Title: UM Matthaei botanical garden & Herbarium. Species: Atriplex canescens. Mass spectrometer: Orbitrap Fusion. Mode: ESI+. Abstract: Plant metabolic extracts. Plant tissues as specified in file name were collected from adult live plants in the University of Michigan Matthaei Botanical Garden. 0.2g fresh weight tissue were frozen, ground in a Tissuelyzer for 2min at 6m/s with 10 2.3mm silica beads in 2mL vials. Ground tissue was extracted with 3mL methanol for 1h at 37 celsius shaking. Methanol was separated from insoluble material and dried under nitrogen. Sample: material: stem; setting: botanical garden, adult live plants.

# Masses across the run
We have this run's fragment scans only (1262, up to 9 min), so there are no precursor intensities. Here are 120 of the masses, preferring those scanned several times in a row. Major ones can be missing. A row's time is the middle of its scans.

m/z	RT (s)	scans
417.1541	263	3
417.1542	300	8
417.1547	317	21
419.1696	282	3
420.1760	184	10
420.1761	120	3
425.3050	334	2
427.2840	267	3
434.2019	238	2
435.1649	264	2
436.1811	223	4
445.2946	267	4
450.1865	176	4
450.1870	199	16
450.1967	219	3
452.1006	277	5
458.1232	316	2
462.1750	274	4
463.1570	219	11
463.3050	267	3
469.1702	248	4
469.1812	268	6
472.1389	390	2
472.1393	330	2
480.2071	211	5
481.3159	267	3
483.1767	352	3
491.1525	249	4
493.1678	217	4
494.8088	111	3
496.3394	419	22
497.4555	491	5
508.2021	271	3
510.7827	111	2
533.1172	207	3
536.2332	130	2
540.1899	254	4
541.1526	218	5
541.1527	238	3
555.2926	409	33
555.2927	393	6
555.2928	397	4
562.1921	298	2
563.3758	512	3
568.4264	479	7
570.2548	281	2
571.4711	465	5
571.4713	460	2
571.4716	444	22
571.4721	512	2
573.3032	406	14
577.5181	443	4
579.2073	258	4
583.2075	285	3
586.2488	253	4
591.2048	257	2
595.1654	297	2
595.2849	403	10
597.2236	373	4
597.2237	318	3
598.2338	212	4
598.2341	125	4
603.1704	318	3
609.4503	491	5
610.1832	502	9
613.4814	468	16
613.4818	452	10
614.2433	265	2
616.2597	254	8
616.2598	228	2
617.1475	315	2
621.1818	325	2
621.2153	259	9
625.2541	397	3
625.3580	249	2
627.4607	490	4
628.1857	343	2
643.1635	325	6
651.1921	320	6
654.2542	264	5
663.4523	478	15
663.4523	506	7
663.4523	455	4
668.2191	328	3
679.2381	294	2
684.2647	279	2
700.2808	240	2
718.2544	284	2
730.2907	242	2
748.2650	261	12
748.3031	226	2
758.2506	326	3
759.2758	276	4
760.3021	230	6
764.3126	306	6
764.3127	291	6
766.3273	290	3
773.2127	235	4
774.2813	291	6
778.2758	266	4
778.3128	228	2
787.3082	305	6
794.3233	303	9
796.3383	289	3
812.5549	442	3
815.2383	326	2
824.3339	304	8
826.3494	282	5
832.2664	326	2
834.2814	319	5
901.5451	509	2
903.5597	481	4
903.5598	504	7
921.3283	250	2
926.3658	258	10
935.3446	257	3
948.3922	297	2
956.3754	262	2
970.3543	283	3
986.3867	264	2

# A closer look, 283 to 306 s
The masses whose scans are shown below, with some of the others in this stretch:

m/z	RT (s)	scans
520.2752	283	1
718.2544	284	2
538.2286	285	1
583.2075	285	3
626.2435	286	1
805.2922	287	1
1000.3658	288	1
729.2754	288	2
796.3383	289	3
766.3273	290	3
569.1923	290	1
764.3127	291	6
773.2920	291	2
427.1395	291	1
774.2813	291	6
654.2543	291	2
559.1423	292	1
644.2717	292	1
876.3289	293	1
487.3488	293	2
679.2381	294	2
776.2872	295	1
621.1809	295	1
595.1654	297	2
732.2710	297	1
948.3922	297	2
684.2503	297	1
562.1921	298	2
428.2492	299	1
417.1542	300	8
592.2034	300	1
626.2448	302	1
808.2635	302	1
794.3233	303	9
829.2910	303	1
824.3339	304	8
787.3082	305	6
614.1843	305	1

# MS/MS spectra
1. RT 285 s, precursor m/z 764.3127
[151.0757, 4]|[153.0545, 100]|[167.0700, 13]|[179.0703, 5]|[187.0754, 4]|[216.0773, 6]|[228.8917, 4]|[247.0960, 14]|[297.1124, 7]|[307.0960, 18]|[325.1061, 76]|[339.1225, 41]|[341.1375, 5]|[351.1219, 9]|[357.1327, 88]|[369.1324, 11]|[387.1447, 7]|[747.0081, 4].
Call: C37H50NO16+; most likely C37H46O16 as [M+NH4]+. No structure assigned. Estimated probability 0.98. Class: 2-arylbenzofuran flavonoids.
Ranked candidates for C37H46O16 [M+NH4]+: COc1cc(C(O)C(CO)Oc2c(OC)cc(C3Oc4c(OC)cc(C=CCO)cc4C3COC3OC(CO)C(O)C(O)C3O)cc2OC)ccc1O, p=0.13; COc1cc(C(O)C(CO)Oc2c(OC)cc(C3Oc4c(OC)cc(C=CCO)cc4C3CO)cc2OC)ccc1OC1OC(CO)C(O)C(O)C1O (in silico), p=0.03; something else, p=0.84
Fragment ions: m/z 151.0757 C9H11O2+; m/z 153.0545 C8H9O3+; m/z 167.0700 C9H11O3+; m/z 179.0703 C10H11O3+; m/z 187.0754 C12H11O2+; m/z 247.0960 C14H15O4+; m/z 297.1124 C18H17O4+; m/z 307.0960 C19H15O4+; m/z 325.1061 C19H17O5+; m/z 339.1225 C20H19O5+; m/z 341.1375 C20H21O5+; m/z 351.1219 C21H19O5+; m/z 357.1327 C20H21O6+; m/z 369.1324 C21H21O6+; m/z 387.1447 C21H23O7+

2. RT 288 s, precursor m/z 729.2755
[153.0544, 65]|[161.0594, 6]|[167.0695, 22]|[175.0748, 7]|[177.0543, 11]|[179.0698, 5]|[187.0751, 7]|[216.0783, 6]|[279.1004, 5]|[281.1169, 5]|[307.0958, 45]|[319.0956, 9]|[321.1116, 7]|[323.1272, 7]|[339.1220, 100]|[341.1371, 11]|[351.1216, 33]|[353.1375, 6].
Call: Appears at about the same time as scan 1, and the two masses fit one molecule, C37H46O16, as [M+NH4]+ there and [M+H-H2O]+ here. So this ion is probably C37H45O15+.
Fragment ions: m/z 153.0544 C8H9O3+; m/z 161.0594 C10H9O2+; m/z 167.0695 C9H11O3+; m/z 175.0748 C11H11O2+; m/z 177.0543 C10H9O3+; m/z 179.0698 C10H11O3+; m/z 187.0751 C12H11O2+; m/z 279.1004 C18H15O3+; m/z 281.1169 C18H17O3+; m/z 307.0958 C19H15O4+; m/z 319.0956 C20H15O4+; m/z 321.1116 C20H17O4+; m/z 323.1272 C20H19O4+; m/z 339.1220 C20H19O5+; m/z 341.1371 C20H21O5+; m/z 351.1216 C21H19O5+; m/z 353.1375 C21H21O5+

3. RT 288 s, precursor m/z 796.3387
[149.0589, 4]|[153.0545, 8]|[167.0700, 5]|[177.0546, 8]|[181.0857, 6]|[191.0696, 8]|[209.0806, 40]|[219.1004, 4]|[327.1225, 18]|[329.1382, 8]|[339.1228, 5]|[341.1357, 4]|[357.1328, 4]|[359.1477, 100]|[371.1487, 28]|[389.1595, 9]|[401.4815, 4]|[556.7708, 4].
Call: C38H54NO17+; most likely C38H50O17 as [M+NH4]+. No structure assigned. Estimated probability 0.96.
Fragment ions: m/z 153.0545 C8H9O3+; m/z 167.0700 C9H11O3+; m/z 177.0546 C10H9O3+; m/z 181.0857 C10H13O3+; m/z 191.0696 C11H11O3+; m/z 209.0806 C11H13O4+; m/z 327.1225 C19H19O5+; m/z 329.1382 C19H21O5+; m/z 339.1228 C20H19O5+; m/z 357.1328 C20H21O6+; m/z 359.1477 C20H23O6+; m/z 371.1487 C21H23O6+; m/z 389.1595 C21H25O7+

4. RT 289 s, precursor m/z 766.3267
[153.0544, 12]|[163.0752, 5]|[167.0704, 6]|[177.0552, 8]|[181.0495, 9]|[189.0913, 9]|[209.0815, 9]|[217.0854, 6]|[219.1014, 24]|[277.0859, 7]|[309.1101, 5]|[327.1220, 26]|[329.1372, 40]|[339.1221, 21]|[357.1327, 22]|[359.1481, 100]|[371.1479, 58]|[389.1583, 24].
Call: C37H52NO16+; most likely C37H48O16 as [M+NH4]+. No structure assigned. Estimated probability 0.96. Class: 2-arylbenzofuran flavonoids.
Fragment ions: m/z 153.0544 C8H9O3+; m/z 163.0752 C10H11O2+; m/z 167.0704 C9H11O3+; m/z 177.0552 C10H9O3+; m/z 181.0495 C9H9O4+; m/z 189.0913 C12H13O2+; m/z 209.0815 C11H13O4+; m/z 217.0854 C13H13O3+; m/z 219.1014 C13H15O3+; m/z 277.0859 C18H13O3+; m/z 327.1220 C19H19O5+; m/z 329.1372 C19H21O5+; m/z 339.1221 C20H19O5+; m/z 357.1327 C20H21O6+; m/z 359.1481 C20H23O6+; m/z 371.1479 C21H23O6+; m/z 389.1583 C21H25O7+

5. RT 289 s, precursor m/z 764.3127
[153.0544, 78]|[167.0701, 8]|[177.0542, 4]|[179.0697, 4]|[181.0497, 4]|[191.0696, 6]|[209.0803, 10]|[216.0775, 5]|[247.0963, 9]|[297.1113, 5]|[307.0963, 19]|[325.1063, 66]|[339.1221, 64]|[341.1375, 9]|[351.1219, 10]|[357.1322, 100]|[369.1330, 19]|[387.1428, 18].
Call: C37H50NO16+; most likely C37H46O16 as [M+NH4]+. No structure assigned. Estimated probability 0.98. Class: 2-arylbenzofuran flavonoids.
Ranked candidates for C37H46O16 [M+NH4]+: COc1cc(C(O)C(CO)Oc2c(OC)cc(C3Oc4c(OC)cc(C=CCO)cc4C3COC3OC(CO)C(O)C(O)C3O)cc2OC)ccc1O, p=0.13; COc1cc(C(O)C(CO)Oc2c(OC)cc(C3Oc4c(OC)cc(C=CCO)cc4C3CO)cc2OC)ccc1OC1OC(CO)C(O)C(O)C1O (in silico), p=0.03; something else, p=0.84
Fragment ions: m/z 153.0544 C8H9O3+; m/z 167.0701 C9H11O3+; m/z 177.0542 C10H9O3+; m/z 179.0697 C10H11O3+; m/z 181.0497 C9H9O4+; m/z 191.0696 C11H11O3+; m/z 209.0803 C11H13O4+; m/z 247.0963 C14H15O4+; m/z 297.1113 C18H17O4+; m/z 307.0963 C19H15O4+; m/z 325.1063 C19H17O5+; m/z 339.1221 C20H19O5+; m/z 341.1375 C20H21O5+; m/z 351.1219 C21H19O5+; m/z 357.1322 C20H21O6+; m/z 369.1330 C21H21O6+; m/z 387.1428 C21H23O7+

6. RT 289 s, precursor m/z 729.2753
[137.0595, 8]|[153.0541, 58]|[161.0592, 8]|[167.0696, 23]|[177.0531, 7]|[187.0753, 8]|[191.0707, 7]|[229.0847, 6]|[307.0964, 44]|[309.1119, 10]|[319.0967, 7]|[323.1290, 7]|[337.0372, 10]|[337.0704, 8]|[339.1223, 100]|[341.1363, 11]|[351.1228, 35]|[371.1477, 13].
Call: Appears at about the same time as scan 1, and the two masses fit one molecule, C37H46O16, as [M+NH4]+ there and [M+H-H2O]+ here. The ion is then C37H45O15+.
Fragment ions: m/z 137.0595 C8H9O2+; m/z 153.0541 C8H9O3+; m/z 161.0592 C10H9O2+; m/z 167.0696 C9H11O3+; m/z 187.0753 C12H11O2+; m/z 191.0707 C11H11O3+; m/z 229.0847 C14H13O3+; m/z 307.0964 C19H15O4+; m/z 309.1119 C19H17O4+; m/z 319.0967 C20H15O4+; m/z 337.0704 C19H13O6+; m/z 339.1223 C20H19O5+; m/z 351.1228 C21H19O5+; m/z 371.1477 C21H23O6+

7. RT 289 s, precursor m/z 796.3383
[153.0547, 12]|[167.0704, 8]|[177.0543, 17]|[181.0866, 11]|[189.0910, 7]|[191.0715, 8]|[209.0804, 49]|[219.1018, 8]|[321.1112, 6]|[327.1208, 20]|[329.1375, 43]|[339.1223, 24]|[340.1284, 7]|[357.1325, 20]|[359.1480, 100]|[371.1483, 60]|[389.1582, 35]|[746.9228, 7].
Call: C38H54NO17+; most likely C38H50O17 as [M+NH4]+. No structure assigned. Estimated probability 0.93.
Fragment ions: m/z 153.0547 C8H9O3+; m/z 167.0704 C9H11O3+; m/z 177.0543 C10H9O3+; m/z 181.0866 C10H13O3+; m/z 189.0910 C12H13O2+; m/z 209.0804 C11H13O4+; m/z 219.1018 C13H15O3+; m/z 321.1112 C20H17O4+; m/z 329.1375 C19H21O5+; m/z 339.1223 C20H19O5+; m/z 357.1325 C20H21O6+; m/z 359.1480 C20H23O6+; m/z 371.1483 C21H23O6+; m/z 389.1582 C21H25O7+

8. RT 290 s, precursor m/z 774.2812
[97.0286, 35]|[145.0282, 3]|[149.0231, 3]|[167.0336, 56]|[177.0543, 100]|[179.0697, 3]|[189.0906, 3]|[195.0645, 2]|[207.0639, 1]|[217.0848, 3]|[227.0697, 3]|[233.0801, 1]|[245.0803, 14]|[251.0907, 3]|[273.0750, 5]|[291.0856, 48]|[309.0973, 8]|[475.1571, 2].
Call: C34H48NO19+; most likely C34H44O19 as [M+NH4]+. No structure assigned. Estimated probability 0.99.
Fragment ions: m/z 97.0286 C5H5O2+; m/z 167.0336 C8H7O4+; m/z 177.0543 C10H9O3+; m/z 245.0803 C14H13O4+; m/z 273.0750 C15H13O5+; m/z 291.0856 C15H15O6+; m/z 309.0973 C15H17O7+

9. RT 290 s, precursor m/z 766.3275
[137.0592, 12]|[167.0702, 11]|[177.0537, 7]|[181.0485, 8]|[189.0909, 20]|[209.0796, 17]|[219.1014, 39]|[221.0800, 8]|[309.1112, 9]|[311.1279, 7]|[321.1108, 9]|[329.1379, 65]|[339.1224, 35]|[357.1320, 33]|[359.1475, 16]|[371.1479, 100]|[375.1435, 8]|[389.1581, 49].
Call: C37H52NO16+; most likely C37H48O16 as [M+NH4]+. No structure assigned. Estimated probability 0.97.
Fragment ions: m/z 137.0592 C8H9O2+; m/z 167.0702 C9H11O3+; m/z 177.0537 C10H9O3+; m/z 181.0485 C9H9O4+; m/z 189.0909 C12H13O2+; m/z 219.1014 C13H15O3+; m/z 221.0800 C12H13O4+; m/z 309.1112 C19H17O4+; m/z 311.1279 C19H19O4+; m/z 321.1108 C20H17O4+; m/z 329.1379 C19H21O5+; m/z 339.1224 C20H19O5+; m/z 357.1320 C20H21O6+; m/z 359.1475 C20H23O6+; m/z 371.1479 C21H23O6+; m/z 375.1435 C20H23O7+; m/z 389.1581 C21H25O7+

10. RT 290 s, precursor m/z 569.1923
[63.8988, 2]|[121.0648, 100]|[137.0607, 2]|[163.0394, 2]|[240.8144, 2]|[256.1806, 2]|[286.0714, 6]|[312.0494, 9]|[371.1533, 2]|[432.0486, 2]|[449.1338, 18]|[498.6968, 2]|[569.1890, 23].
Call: Fragments with one fitting formula: 121.0648 C8H9O+. Tentative formulas, best first: C32H29N2O8+, score 0.10.

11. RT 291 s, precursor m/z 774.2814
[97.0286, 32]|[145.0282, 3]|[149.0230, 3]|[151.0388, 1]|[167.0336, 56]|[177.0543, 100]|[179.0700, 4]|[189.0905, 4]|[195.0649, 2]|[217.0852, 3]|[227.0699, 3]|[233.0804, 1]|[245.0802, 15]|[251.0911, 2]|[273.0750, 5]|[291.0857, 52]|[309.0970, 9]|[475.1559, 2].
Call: C34H48NO19+; most likely C34H44O19 as [M+NH4]+. No structure assigned. Estimated probability 0.99.
Fragment ions: m/z 97.0286 C5H5O2+; m/z 167.0336 C8H7O4+; m/z 177.0543 C10H9O3+; m/z 245.0802 C14H13O4+; m/z 273.0750 C15H13O5+; m/z 291.0857 C15H15O6+; m/z 309.0970 C15H17O7+

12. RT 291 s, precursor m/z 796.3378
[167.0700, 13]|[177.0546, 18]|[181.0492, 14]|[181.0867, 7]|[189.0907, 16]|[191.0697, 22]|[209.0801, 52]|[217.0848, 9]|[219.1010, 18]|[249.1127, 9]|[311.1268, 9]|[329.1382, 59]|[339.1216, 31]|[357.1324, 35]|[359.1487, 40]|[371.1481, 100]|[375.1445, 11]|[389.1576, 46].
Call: C38H54NO17+; most likely C38H50O17 as [M+NH4]+. No structure assigned. This scan alone may not settle the call. Estimated probability 0.88.
Fragment ions: m/z 167.0700 C9H11O3+; m/z 177.0546 C10H9O3+; m/z 181.0492 C9H9O4+; m/z 181.0867 C10H13O3+; m/z 189.0907 C12H13O2+; m/z 191.0697 C11H11O3+; m/z 209.0801 C11H13O4+; m/z 217.0848 C13H13O3+; m/z 219.1010 C13H15O3+; m/z 249.1127 C14H17O4+; m/z 311.1268 C19H19O4+; m/z 329.1382 C19H21O5+; m/z 339.1216 C20H19O5+; m/z 357.1324 C20H21O6+; m/z 359.1487 C20H23O6+; m/z 371.1481 C21H23O6+; m/z 375.1445 C20H23O7+

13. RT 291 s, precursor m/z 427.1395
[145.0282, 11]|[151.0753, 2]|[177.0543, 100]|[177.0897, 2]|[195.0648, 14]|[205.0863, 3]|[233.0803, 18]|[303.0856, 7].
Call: Tentative formulas, best first: C23H23O8+, score 0.46. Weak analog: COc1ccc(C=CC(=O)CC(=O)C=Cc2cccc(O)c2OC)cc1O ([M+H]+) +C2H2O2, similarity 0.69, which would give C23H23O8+.

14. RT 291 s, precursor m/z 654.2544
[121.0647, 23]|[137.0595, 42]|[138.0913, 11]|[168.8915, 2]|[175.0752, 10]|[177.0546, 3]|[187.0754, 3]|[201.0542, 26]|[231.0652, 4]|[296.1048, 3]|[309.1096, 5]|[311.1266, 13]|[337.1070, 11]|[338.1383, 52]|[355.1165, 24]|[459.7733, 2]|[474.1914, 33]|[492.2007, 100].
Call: C34H40NO12+; most likely C34H39NO12 as [M+H]+. No structure assigned. Estimated probability 0.95.
Fragment ions: m/z 121.0647 C8H9O+; m/z 137.0595 C8H9O2+; m/z 138.0913 C8H12NO+; m/z 175.0752 C11H11O2+; m/z 201.0542 C12H9O3+; m/z 231.0652 C13H11O4+; m/z 311.1266 C19H19O4+; m/z 337.1070 C20H17O5+; m/z 338.1383 C20H20NO4+; m/z 355.1165 C20H19O6+; m/z 474.1914 C28H28NO6+ (loss of C6H12O6); m/z 492.2007 C28H30NO7+ (loss of C6H10O5)

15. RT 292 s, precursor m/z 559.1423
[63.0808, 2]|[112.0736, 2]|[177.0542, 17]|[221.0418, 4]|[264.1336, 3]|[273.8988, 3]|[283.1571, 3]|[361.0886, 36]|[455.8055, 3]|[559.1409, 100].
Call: The ion is C25H28NaO13+. Estimated probability 0.91.
Ranked candidates for C25H28O13 [M+Na]+: COc1cc(C(=O)OCC2OC3c4c(cc(OC)c(OC)c4OC)C(=O)OC3C(O)C2O)cc(OC)c1O, p=0.10; COc1cc(C(=O)OC2CC(C(=O)O)CC(O)C2OC(=O)c2cc(OC)c(O)c(OC)c2)cc(OC)c1O (in silico), p=0.05; something else, p=0.85
Fragment ions: m/z 177.0542 C10H9O3+; m/z 221.0418 C9H10NaO5+; m/z 361.0886 C16H18NaO8+ (loss of C9H10O5); m/z 559.1409 C25H28NaO13+ (precursor)

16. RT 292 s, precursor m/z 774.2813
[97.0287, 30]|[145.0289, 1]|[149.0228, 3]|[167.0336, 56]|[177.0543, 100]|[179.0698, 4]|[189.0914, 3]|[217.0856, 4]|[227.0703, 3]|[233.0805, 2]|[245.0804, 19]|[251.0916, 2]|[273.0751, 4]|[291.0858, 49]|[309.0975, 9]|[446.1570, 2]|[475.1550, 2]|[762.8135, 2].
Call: C34H48NO19+; most likely C34H44O19 as [M+NH4]+. No structure assigned. Estimated probability 0.99.
Fragment ions: m/z 97.0287 C5H5O2+; m/z 167.0336 C8H7O4+; m/z 177.0543 C10H9O3+; m/z 179.0698 C10H11O3+; m/z 245.0804 C14H13O4+; m/z 273.0751 C15H13O5+; m/z 291.0858 C15H15O6+; m/z 309.0975 C15H17O7+

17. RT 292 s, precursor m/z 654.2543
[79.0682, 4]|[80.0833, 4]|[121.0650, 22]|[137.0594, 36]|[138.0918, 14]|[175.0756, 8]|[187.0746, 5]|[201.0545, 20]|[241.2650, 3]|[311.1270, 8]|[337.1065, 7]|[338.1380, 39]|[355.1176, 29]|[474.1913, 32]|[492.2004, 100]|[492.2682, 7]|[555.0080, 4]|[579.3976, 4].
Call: C34H40NO12+; most likely C34H39NO12 as [M+H]+. No structure assigned. Estimated probability 0.95.
Fragment ions: m/z 121.0650 C8H9O+; m/z 137.0594 C8H9O2+; m/z 138.0918 C8H12NO+; m/z 175.0756 C11H11O2+; m/z 187.0746 C12H11O2+; m/z 201.0545 C12H9O3+; m/z 311.1270 C19H19O4+; m/z 337.1065 C20H17O5+; m/z 338.1380 C20H20NO4+; m/z 355.1176 C20H19O6+; m/z 474.1913 C28H28NO6+ (loss of C6H12O6); m/z 492.2004 C28H30NO7+ (loss of C6H10O5)

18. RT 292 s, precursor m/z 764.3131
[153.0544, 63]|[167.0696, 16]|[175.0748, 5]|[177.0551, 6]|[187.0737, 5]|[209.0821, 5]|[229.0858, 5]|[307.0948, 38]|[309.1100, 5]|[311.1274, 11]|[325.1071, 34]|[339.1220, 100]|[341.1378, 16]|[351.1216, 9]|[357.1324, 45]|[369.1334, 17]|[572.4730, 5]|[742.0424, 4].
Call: C37H50NO16+; most likely C37H46O16 as [M+NH4]+. No structure assigned. Estimated probability 0.94.
Fragment ions: m/z 153.0544 C8H9O3+; m/z 167.0696 C9H11O3+; m/z 175.0748 C11H11O2+; m/z 177.0551 C10H9O3+; m/z 229.0858 C14H13O3+; m/z 311.1274 C19H19O4+; m/z 325.1071 C19H17O5+; m/z 339.1220 C20H19O5+; m/z 341.1378 C20H21O5+; m/z 351.1216 C21H19O5+; m/z 357.1324 C20H21O6+; m/z 369.1334 C21H21O6+

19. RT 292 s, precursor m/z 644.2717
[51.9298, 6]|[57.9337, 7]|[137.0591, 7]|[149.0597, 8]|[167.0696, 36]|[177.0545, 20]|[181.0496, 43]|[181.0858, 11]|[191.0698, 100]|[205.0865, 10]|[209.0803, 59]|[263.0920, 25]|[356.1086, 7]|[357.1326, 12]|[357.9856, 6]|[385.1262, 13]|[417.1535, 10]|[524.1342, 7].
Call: C33H42NO12+; most likely C33H38O12 as [M+NH4]+. No structure assigned. Estimated probability 0.73.
Fragment ions: m/z 137.0591 C8H9O2+; m/z 149.0597 C9H9O2+; m/z 167.0696 C9H11O3+; m/z 177.0545 C10H9O3+; m/z 181.0496 C9H9O4+; m/z 181.0858 C10H13O3+; m/z 191.0698 C11H11O3+; m/z 205.0865 C12H13O3+; m/z 209.0803 C11H13O4+; m/z 263.0920 C14H15O5+; m/z 357.1326 C20H21O6+; m/z 417.1535 C22H25O8+

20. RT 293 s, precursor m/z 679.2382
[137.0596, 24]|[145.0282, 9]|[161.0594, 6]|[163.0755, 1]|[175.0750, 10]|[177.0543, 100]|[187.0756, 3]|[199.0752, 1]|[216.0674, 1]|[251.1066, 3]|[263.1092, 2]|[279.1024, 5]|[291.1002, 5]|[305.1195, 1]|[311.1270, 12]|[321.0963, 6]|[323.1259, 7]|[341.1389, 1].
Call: The ion is C36H39O13+. Estimated probability 0.98.
Fragment ions: m/z 137.0596 C8H9O2+; m/z 145.0282 C9H5O2+; m/z 161.0594 C10H9O2+; m/z 175.0750 C11H11O2+; m/z 177.0543 C10H9O3+; m/z 311.1270 C19H19O4+; m/z 321.0963 C16H17O7+

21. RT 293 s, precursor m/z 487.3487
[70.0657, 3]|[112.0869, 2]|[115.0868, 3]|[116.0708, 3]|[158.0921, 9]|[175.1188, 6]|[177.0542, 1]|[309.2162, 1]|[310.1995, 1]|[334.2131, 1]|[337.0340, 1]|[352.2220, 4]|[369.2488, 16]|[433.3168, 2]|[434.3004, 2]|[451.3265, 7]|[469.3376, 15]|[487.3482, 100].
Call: C24H47N4O6+; most likely C24H46N4O6 as [M+H]+. No structure assigned. Estimated probability 0.97. Class: Carboxylic acids and derivatives.
Fragment ions: m/z 70.0657 C4H8N+; m/z 112.0869 C5H10N3+; m/z 115.0868 C5H11N2O+; m/z 116.0708 C5H10NO2+; m/z 158.0921 C6H12N3O2+; m/z 175.1188 C6H15N4O2+; m/z 177.0542 C10H9O3+; m/z 309.2162 C17H29N2O3+ (loss of C7H18N2O3); m/z 369.2488 C18H33N4O4+ (loss of C6H14O2); m/z 433.3168 C24H41N4O3+ (loss of 3 H2O); m/z 434.3004 C24H40N3O4+ (loss of 2 H2O + NH3); m/z 451.3265 C24H43N4O4+ (loss of 2 H2O); m/z 469.3376 C24H45N4O5+ (loss of H2O); m/z 487.3482 C24H47N4O6+ (precursor)

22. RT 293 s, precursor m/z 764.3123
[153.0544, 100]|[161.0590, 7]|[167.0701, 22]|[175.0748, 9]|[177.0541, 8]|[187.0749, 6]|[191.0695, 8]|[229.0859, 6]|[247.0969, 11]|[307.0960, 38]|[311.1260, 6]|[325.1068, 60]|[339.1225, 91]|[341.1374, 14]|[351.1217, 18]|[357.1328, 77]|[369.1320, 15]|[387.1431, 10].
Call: C37H50NO16+; most likely C37H46O16 as [M+NH4]+. No structure assigned. Estimated probability 0.96. Class: 2-arylbenzofuran flavonoids.
Ranked candidates for C37H46O16 [M+NH4]+: COc1cc(C(O)C(CO)Oc2c(OC)cc(C3Oc4c(OC)cc(C=CCO)cc4C3COC3OC(CO)C(O)C(O)C3O)cc2OC)ccc1O, p=0.12; COc1cc(C(O)C(CO)Oc2c(OC)cc(C3Oc4c(OC)cc(C=CCO)cc4C3CO)cc2OC)ccc1OC1OC(CO)C(O)C(O)C1O (in silico), p=0.03; something else, p=0.85
Fragment ions: m/z 153.0544 C8H9O3+; m/z 161.0590 C10H9O2+; m/z 167.0701 C9H11O3+; m/z 175.0748 C11H11O2+; m/z 177.0541 C10H9O3+; m/z 187.0749 C12H11O2+; m/z 191.0695 C11H11O3+; m/z 229.0859 C14H13O3+; m/z 247.0969 C14H15O4+; m/z 307.0960 C19H15O4+; m/z 325.1068 C19H17O5+; m/z 339.1225 C20H19O5+; m/z 341.1374 C20H21O5+; m/z 351.1217 C21H19O5+; m/z 357.1328 C20H21O6+; m/z 369.1320 C21H21O6+; m/z 387.1431 C21H23O7+

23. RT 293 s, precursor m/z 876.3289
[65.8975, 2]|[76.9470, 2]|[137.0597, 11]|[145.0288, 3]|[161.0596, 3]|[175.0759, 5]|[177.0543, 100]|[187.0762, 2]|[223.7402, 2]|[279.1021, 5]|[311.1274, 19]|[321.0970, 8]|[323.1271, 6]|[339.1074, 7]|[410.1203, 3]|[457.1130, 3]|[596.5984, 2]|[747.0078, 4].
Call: Ion formula probably C42H54NO19+. Estimated probability 0.70.
Fragment ions: m/z 137.0597 C8H9O2+; m/z 175.0759 C11H11O2+; m/z 177.0543 C10H9O3+; m/z 279.1021 C18H15O3+; m/z 311.1274 C19H19O4+; m/z 321.0970 C16H17O7+; m/z 323.1271 C20H19O4+; m/z 339.1074 C16H19O8+

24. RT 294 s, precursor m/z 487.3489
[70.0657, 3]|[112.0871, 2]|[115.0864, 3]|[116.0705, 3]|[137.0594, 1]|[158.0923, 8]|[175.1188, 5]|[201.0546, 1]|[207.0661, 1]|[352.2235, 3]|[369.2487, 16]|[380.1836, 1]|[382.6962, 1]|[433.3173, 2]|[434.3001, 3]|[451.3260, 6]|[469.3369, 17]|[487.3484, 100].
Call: C24H47N4O6+; most likely C24H46N4O6 as [M+H]+. No structure assigned. Estimated probability 0.97. Class: Carboxylic acids and derivatives.
Fragment ions: m/z 70.0657 C4H8N+; m/z 112.0871 C5H10N3+; m/z 115.0864 C5H11N2O+; m/z 116.0705 C5H10NO2+; m/z 137.0594 C8H9O2+; m/z 158.0923 C6H12N3O2+; m/z 175.1188 C6H15N4O2+; m/z 201.0546 C12H9O3+; m/z 352.2235 C20H32O5+•; m/z 369.2487 C18H33N4O4+ (loss of C6H14O2); m/z 433.3173 C24H41N4O3+ (loss of 3 H2O); m/z 434.3001 C24H40N3O4+ (loss of 2 H2O + NH3); m/z 451.3260 C24H43N4O4+ (loss of 2 H2O); m/z 469.3369 C24H45N4O5+ (loss of H2O); m/z 487.3484 C24H47N4O6+ (precursor)

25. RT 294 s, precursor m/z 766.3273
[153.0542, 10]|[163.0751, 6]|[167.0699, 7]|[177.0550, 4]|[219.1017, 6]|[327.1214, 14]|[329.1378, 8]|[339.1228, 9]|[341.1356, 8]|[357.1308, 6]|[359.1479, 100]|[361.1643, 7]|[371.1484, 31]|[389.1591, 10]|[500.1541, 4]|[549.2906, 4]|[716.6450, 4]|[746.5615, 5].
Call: C37H52NO16+; most likely C37H48O16 as [M+NH4]+. No structure assigned. Estimated probability 0.97. Class: 2-arylbenzofuran flavonoids.
Fragment ions: m/z 153.0542 C8H9O3+; m/z 163.0751 C10H11O2+; m/z 167.0699 C9H11O3+; m/z 177.0550 C10H9O3+; m/z 219.1017 C13H15O3+; m/z 327.1214 C19H19O5+; m/z 329.1378 C19H21O5+; m/z 339.1228 C20H19O5+; m/z 359.1479 C20H23O6+; m/z 361.1643 C20H25O6+; m/z 371.1484 C21H23O6+; m/z 389.1591 C21H25O7+

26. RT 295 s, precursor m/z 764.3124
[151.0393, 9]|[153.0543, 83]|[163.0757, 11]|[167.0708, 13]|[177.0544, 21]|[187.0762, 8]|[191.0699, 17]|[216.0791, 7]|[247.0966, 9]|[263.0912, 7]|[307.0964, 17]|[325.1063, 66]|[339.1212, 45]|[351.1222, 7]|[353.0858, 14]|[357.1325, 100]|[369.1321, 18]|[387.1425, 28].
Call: C37H50NO16+; most likely C37H46O16 as [M+NH4]+. No structure assigned. Estimated probability 0.95.
Ranked candidates for C37H46O16 [M+NH4]+: COc1cc(C(O)C(CO)Oc2c(OC)cc(C3Oc4c(OC)cc(C=CCO)cc4C3COC3OC(CO)C(O)C(O)C3O)cc2OC)ccc1O, p=0.12; COc1cc(C(O)C(CO)Oc2c(OC)cc(C3Oc4c(OC)cc(C=CCO)cc4C3CO)cc2OC)ccc1OC1OC(CO)C(O)C(O)C1O (in silico), p=0.03; something else, p=0.85
Fragment ions: m/z 151.0393 C8H7O3+; m/z 153.0543 C8H9O3+; m/z 163.0757 C10H11O2+; m/z 167.0708 C9H11O3+; m/z 177.0544 C10H9O3+; m/z 191.0699 C11H11O3+; m/z 247.0966 C14H15O4+; m/z 263.0912 C14H15O5+; m/z 307.0964 C19H15O4+; m/z 325.1063 C19H17O5+; m/z 339.1212 C20H19O5+; m/z 351.1222 C21H19O5+; m/z 353.0858 C16H17O9+; m/z 357.1325 C20H21O6+; m/z 369.1321 C21H21O6+; m/z 387.1425 C21H23O7+

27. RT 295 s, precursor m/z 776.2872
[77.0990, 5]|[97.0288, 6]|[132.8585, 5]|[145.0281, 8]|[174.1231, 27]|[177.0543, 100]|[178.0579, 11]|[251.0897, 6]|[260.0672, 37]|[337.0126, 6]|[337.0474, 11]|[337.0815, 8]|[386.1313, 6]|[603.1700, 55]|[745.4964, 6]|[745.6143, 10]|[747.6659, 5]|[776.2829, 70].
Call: C34H48NO19+; most likely C34H44O19 as [M+NH4]+. No structure assigned. What was isolated is the M+2 isotope of that ion. Estimated probability 0.83.

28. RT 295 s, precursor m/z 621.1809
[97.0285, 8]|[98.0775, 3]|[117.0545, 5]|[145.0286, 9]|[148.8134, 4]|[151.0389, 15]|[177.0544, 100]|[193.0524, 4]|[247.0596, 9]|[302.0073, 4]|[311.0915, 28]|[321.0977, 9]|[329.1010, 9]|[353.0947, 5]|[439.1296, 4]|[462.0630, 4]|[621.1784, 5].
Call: Ion formula probably C29H33O15+. Estimated probability 0.73.
Fragment ions: m/z 97.0285 C5H5O2+; m/z 117.0545 C5H9O3+; m/z 145.0286 C9H5O2+; m/z 151.0389 C8H7O3+; m/z 177.0544 C10H9O3+; m/z 247.0596 C13H11O5+; m/z 311.0915 C18H15O5+; m/z 321.0977 C16H17O7+; m/z 329.1010 C18H17O6+; m/z 621.1784 C29H33O15+ (precursor)

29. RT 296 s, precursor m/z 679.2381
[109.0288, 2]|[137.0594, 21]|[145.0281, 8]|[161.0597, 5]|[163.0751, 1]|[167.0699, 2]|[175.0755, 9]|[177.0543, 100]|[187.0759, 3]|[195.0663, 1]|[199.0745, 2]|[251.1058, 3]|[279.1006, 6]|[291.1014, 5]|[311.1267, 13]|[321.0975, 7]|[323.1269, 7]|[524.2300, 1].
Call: The ion is C36H39O13+. Estimated probability 0.98.
Fragment ions: m/z 137.0594 C8H9O2+; m/z 145.0281 C9H5O2+; m/z 161.0597 C10H9O2+; m/z 175.0755 C11H11O2+; m/z 177.0543 C10H9O3+; m/z 279.1006 C18H15O3+; m/z 291.1014 C19H15O3+; m/z 311.1267 C19H19O4+; m/z 321.0975 C16H17O7+; m/z 323.1269 C20H19O4+

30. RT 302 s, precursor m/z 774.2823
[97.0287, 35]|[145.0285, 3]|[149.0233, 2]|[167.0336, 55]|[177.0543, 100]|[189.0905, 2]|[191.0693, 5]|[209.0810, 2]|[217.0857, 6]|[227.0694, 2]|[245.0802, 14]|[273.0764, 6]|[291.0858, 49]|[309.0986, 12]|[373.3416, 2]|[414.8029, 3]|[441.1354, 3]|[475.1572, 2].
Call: C34H48NO19+; most likely C34H44O19 as [M+NH4]+. No structure assigned. Estimated probability 0.99.
Fragment ions: m/z 97.0287 C5H5O2+; m/z 167.0336 C8H7O4+; m/z 177.0543 C10H9O3+; m/z 191.0693 C11H11O3+; m/z 217.0857 C13H13O3+; m/z 245.0802 C14H13O4+; m/z 273.0764 C15H13O5+; m/z 291.0858 C15H15O6+; m/z 309.0986 C18H15NO4+•

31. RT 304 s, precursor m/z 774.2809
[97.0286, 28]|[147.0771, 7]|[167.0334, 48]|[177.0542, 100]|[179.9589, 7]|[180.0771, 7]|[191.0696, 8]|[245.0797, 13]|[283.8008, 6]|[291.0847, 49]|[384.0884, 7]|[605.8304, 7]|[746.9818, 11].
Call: C34H48NO19+; most likely C34H44O19 as [M+NH4]+. No structure assigned. Estimated probability 0.96.
Fragment ions: m/z 97.0286 C5H5O2+; m/z 167.0334 C8H7O4+; m/z 177.0542 C10H9O3+; m/z 191.0696 C11H11O3+; m/z 245.0797 C14H13O4+

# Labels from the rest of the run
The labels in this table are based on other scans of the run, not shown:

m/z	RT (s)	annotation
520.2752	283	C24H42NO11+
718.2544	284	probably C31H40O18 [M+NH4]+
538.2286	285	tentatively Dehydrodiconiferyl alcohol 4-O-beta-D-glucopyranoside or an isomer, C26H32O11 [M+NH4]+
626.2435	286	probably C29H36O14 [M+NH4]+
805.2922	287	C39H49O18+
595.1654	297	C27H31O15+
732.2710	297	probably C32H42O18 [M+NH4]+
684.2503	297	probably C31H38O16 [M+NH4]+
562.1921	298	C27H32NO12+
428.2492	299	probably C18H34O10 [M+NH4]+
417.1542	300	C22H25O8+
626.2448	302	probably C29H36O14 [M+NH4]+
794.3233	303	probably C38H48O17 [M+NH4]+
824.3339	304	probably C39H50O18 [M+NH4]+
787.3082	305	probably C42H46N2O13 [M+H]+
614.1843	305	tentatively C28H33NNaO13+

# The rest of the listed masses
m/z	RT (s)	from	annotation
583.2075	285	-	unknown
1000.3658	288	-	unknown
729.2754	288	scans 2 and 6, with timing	probably [M+H-H2O]+ of the molecule that gives 764.3127 (C37H46O16)
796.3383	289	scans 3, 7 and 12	probably C38H50O17 [M+NH4]+
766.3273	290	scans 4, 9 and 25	probably C37H48O16 [M+NH4]+
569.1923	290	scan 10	unknown
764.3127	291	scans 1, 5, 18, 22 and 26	probably C37H46O16 [M+NH4]+
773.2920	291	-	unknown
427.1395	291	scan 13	unknown
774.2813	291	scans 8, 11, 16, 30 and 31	probably C34H44O19 [M+NH4]+
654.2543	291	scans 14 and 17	probably C34H39NO12 [M+H]+
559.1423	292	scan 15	C25H28NaO13+
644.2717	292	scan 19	probably C33H38O12 [M+NH4]+
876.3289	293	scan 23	tentatively C42H54NO19+
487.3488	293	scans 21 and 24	probably C24H46N4O6 [M+H]+
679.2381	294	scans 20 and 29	C36H39O13+
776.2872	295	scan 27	perhaps an isotope peak of C34H48NO19+
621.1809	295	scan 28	tentatively C29H33O15+
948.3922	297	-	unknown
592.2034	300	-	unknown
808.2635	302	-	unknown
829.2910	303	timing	probably [M+Na]+ of the molecule that gives 824.3339 (C39H50O18)

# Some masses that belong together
- At 291 s, 2 masses probably come from one molecule, C37H46O16: 764.3127 [M+NH4]+ and 729.2754 [M+H-H2O]+.
- At 304 s, 2 masses probably come from one molecule, C39H50O18: 824.3339 [M+NH4]+ and 829.2910 [M+Na]+.